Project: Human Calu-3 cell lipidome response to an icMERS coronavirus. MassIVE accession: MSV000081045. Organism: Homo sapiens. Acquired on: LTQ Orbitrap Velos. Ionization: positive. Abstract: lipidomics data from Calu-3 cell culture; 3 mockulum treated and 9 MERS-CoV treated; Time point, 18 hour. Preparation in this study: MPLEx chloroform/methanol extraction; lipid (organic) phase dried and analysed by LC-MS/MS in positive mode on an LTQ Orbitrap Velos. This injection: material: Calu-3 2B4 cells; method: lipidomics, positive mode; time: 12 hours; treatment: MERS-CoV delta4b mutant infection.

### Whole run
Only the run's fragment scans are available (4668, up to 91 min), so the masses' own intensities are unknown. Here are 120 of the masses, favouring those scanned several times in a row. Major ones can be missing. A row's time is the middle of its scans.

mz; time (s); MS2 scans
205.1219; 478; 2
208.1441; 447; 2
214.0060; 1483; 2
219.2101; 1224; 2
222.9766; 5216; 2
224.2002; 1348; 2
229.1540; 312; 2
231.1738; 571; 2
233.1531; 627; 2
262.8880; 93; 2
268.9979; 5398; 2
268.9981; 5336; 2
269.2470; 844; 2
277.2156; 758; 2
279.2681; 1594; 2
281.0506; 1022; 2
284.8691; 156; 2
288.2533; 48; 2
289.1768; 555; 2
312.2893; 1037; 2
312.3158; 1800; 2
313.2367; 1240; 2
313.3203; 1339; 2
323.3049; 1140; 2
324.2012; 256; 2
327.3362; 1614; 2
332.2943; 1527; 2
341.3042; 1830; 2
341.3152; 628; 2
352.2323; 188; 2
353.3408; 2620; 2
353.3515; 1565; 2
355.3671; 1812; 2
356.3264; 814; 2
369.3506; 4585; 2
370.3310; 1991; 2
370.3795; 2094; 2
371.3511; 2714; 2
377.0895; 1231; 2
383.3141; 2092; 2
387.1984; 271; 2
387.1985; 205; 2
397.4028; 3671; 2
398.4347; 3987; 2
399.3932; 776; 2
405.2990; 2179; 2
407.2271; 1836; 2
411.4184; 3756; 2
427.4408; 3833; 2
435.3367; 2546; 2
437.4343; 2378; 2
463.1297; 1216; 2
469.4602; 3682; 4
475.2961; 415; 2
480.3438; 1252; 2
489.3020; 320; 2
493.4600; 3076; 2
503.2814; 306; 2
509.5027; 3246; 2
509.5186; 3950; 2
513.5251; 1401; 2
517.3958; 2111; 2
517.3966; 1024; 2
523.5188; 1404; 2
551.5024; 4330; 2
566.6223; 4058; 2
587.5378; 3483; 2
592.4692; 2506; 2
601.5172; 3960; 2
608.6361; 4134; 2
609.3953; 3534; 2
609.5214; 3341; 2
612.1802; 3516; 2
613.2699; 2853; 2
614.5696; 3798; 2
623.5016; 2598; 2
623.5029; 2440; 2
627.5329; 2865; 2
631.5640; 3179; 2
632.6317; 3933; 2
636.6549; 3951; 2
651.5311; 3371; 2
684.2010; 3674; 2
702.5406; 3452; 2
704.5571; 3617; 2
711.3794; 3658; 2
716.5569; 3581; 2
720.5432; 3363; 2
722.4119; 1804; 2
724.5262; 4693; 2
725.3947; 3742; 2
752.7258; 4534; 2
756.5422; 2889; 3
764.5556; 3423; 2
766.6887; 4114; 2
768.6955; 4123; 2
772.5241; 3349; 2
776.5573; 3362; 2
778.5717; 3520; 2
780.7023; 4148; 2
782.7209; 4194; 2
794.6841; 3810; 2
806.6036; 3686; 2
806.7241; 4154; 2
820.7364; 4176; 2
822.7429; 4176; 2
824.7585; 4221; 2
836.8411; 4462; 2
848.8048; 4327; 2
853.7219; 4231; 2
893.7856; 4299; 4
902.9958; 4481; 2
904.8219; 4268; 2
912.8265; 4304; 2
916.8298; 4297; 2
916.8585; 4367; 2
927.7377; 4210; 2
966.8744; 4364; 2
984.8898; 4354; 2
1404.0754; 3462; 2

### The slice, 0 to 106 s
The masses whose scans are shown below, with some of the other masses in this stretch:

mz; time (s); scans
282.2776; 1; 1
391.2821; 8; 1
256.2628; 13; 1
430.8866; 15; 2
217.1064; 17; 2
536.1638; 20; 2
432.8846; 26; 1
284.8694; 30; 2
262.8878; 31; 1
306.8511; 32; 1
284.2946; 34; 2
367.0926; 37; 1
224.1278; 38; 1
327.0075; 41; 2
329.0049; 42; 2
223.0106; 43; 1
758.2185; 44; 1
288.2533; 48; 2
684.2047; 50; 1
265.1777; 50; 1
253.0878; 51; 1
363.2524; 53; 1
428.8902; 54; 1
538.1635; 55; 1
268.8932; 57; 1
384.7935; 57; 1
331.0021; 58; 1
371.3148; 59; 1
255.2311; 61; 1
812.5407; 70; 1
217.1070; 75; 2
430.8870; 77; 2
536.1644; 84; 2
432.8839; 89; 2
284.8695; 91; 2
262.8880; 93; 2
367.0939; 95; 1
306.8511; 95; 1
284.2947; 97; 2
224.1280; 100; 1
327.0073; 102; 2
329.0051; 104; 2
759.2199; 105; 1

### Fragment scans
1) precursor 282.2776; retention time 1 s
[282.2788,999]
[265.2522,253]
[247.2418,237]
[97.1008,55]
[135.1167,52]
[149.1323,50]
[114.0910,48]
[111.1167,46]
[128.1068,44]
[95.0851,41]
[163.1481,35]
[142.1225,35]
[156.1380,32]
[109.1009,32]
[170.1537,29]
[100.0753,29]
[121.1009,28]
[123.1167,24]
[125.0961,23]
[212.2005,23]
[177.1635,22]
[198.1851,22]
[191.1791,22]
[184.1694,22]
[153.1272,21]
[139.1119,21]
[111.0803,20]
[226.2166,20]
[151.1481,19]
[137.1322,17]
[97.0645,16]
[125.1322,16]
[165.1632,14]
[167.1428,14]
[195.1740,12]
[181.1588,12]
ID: A weak lead: FA 18:1 amide, C18H35NO, [M+H]+. Confidence 0.61.
Peak assignments:
- 95.0851: C7H11+
- 97.0645: C6H9O+
- 97.1008: C7H13+
- 100.0753: C5H10NO+
- 109.1009: C8H13+
- 111.0803: C7H11O+
- 111.1167: C8H15+
- 114.0910: C6H12NO+
- 121.1009: C9H13+
- 123.1167: C9H15+
- 125.0961: C8H13O+
- 125.1322: C9H17+
- 128.1068: C7H14NO+
- 135.1167: C10H15+
- 137.1322: C10H17+
- 139.1119: C9H15O+
- 142.1225: C8H16NO+
- 149.1323: C11H17+
- 151.1481: C11H19+
- 153.1272: C10H17O+
- 156.1380: C9H18NO+
- 165.1632: C12H21+
- 167.1428: C11H19O+
- 170.1537: C10H20NO+
- 181.1588: C12H21O+
- 184.1694: C11H22NO+ loss of C7H14
- 195.1740: C13H23O+ loss of C5H13N
- 198.1851: C12H24NO+ loss of C6H12
- 212.2005: C13H26NO+ loss of C5H10
- 226.2166: C14H28NO+ loss of C4H8
- 247.2418: C18H31+ loss of H2O + NH3
- 265.2522: C18H33O+ loss of NH3
- 282.2788: precursor

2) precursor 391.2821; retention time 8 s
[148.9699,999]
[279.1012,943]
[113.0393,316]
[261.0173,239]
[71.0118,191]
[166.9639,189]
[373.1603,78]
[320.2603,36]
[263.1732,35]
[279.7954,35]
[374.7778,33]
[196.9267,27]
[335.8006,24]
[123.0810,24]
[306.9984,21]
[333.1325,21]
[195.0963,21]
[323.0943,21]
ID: Best ion formula, uncertain: C24H39O4+. A better scan would help confirm this. Some main peaks are unassigned, so the spectrum may be mixed.

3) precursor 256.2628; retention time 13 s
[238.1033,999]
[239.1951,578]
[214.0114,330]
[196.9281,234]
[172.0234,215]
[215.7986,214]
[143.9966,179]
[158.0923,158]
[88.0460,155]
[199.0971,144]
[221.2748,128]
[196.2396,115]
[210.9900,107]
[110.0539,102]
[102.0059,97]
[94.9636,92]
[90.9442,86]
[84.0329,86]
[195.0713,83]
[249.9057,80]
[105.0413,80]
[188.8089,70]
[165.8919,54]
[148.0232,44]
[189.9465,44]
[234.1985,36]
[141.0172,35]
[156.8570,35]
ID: Best ion formula, uncertain: C16H34NO+. Some main peaks are unassigned, so the spectrum may be mixed.

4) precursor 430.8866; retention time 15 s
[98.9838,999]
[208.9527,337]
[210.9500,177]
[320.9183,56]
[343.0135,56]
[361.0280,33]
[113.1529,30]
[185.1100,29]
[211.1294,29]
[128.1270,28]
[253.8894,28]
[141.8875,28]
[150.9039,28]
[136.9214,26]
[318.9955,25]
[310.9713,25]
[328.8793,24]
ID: Reads as inorganic or metal-containing ion. Confidence 0.80.

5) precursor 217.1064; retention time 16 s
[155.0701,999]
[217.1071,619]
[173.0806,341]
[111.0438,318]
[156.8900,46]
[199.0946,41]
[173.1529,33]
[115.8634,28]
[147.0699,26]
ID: Best ion formula, uncertain: C10H17O5+. This spectrum alone may not be enough to confirm it. Confidence 0.79.
Chance of each structure:
- bis(2-hydroxyethyl) hexanedioate, O=C(CCCCC(=O)OCCO)OCCO as [M+H-H2O]+ 0.10
- Lactone G (AA-DEG), O=C1CCCCC(=O)OCCOCCO1 as [M+H]+ 0.10
- 6-[2-(2-hydroxyethoxy)ethoxy]-6-oxohexanoic acid, O=C(O)CCCCC(=O)OCCOCCO as [M+H-H2O]+ 0.07
- something else 0.73
Peak assignments:
- 111.0438: C6H7O2+
- 155.0701: C8H11O3+ loss of C2H6O2
- 173.0806: C8H13O4+ loss of C2H4O
- 217.1071: precursor

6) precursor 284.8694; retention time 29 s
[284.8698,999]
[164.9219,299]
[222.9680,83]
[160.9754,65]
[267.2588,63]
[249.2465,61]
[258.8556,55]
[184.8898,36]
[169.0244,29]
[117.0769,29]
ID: Reads as inorganic or metal-containing ion. Confidence 0.80.

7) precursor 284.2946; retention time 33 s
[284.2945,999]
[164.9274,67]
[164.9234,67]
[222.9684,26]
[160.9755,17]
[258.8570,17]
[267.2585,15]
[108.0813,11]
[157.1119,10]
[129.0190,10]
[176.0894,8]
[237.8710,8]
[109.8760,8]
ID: Best ion formula, uncertain: C18H38NO+.

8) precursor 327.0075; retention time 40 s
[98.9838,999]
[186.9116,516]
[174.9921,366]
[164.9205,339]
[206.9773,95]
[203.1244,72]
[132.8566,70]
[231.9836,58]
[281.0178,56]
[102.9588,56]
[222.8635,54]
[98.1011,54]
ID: Best ion formula, uncertain: C9H19Cl3O4P+.

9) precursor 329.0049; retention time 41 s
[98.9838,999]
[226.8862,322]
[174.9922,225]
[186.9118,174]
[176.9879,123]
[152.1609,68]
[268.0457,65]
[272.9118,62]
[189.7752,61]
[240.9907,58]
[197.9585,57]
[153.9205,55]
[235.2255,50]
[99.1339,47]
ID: Reads as inorganic or metal-containing ion. Confidence 0.80.

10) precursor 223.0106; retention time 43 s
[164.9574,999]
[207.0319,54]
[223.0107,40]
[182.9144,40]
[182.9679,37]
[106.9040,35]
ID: Reads as inorganic or metal-containing ion. Confidence 0.80.

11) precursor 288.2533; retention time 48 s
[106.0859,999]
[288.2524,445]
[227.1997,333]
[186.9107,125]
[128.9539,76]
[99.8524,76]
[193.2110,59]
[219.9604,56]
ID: Tentatively Lauryl diethanolamide, CCCCCCCCCCCC(=O)N(CCO)CCO or a related isomer (C16H33NO3, [M+H]+). Confidence 0.52. Likely class: Fatty Acyls.
Peak assignments:
- 106.0859: C4H12NO2+
- 227.1997: C14H27O2+ loss of C2H7NO
- 288.2524: precursor

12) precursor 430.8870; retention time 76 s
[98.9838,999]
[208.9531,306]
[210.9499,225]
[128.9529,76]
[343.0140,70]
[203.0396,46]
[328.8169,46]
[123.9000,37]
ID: Reads as inorganic or metal-containing ion. Confidence 0.80.

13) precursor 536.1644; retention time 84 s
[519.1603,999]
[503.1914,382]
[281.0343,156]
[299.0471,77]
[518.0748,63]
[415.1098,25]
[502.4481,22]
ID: Reads as siloxane background ion. A better scan would help confirm this. Confidence 0.93.

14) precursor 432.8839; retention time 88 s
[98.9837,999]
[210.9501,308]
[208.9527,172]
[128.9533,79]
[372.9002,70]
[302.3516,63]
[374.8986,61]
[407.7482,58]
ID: Reads as inorganic or metal-containing ion. Confidence 0.80.

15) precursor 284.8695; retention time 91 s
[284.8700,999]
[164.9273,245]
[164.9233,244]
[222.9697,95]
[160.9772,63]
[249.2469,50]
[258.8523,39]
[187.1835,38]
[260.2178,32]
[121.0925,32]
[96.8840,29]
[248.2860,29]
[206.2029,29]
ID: Reads as inorganic or metal-containing ion. Confidence 0.80.

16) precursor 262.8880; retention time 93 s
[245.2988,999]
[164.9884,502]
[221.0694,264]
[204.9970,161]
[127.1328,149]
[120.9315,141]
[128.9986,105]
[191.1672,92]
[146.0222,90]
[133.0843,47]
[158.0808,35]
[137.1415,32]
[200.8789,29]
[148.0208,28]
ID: Reads as inorganic or metal-containing ion. A better scan would help confirm this. Confidence 0.78.

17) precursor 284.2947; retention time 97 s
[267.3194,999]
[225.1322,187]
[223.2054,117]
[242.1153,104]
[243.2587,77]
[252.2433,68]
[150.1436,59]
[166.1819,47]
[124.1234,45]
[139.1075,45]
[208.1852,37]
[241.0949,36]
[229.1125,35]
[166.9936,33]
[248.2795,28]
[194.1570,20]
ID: Best ion formula, uncertain: C18H38NO+. A better scan would help confirm this. Some main peaks are unassigned, so the spectrum may be mixed.

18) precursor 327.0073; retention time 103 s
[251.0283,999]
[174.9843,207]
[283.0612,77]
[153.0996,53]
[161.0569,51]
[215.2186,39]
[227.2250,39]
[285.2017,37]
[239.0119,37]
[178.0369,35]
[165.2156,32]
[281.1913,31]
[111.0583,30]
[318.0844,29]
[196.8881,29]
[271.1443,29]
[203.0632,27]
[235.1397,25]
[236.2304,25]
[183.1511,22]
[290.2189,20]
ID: Ion formula C9H19Cl3O4P+; adduct and structure open. A better scan would help confirm this. Confidence 0.94.

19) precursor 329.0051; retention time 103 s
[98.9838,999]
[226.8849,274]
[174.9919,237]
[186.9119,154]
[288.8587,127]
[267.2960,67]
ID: Reads as inorganic or metal-containing ion. Confidence 0.80.

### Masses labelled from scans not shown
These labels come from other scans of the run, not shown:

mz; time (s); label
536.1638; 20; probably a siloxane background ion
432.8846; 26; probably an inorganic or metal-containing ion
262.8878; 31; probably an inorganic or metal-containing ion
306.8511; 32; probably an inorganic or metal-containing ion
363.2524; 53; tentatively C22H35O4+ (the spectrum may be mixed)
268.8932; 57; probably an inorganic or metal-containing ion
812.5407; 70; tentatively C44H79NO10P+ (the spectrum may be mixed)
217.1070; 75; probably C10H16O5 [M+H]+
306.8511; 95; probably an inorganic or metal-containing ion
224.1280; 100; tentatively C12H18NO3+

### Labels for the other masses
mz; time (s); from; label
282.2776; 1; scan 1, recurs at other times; tentatively FA 18:1 amide, C18H35NO [M+H]+, usually a lab contaminant (perhaps background, or a peak's tail)
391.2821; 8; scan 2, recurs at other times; tentatively C24H39O4+ (the spectrum may be mixed) (perhaps background, or a peak's tail)
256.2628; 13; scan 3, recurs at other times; tentatively C16H34NO+ (the spectrum may be mixed) (perhaps background, or a peak's tail)
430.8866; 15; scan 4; probably an inorganic or metal-containing ion
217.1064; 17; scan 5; tentatively C10H17O5+
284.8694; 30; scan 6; probably an inorganic or metal-containing ion
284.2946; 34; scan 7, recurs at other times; tentatively C18H38NO+ (perhaps background, or a peak's tail)
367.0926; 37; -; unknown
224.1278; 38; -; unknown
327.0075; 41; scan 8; tentatively C9H19Cl3O4P+
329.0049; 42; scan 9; probably an inorganic or metal-containing ion
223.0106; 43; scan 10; probably an inorganic or metal-containing ion
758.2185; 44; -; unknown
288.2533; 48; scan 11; tentatively Lauryl diethanolamide or an isomer, C16H33NO3 [M+H]+, usually a lab contaminant
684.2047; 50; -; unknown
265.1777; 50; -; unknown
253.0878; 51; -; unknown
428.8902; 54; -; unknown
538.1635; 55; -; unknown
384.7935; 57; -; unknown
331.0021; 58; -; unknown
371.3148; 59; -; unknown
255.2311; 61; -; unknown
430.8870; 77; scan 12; probably an inorganic or metal-containing ion
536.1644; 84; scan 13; probably a siloxane background ion
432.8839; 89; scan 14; probably an inorganic or metal-containing ion
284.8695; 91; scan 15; probably an inorganic or metal-containing ion
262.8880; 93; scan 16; probably an inorganic or metal-containing ion
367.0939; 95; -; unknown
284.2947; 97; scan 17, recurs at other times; tentatively C18H38NO+ (the spectrum may be mixed) (perhaps background, or a peak's tail)
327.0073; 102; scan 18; probably C9H19Cl3O4P+
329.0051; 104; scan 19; probably an inorganic or metal-containing ion
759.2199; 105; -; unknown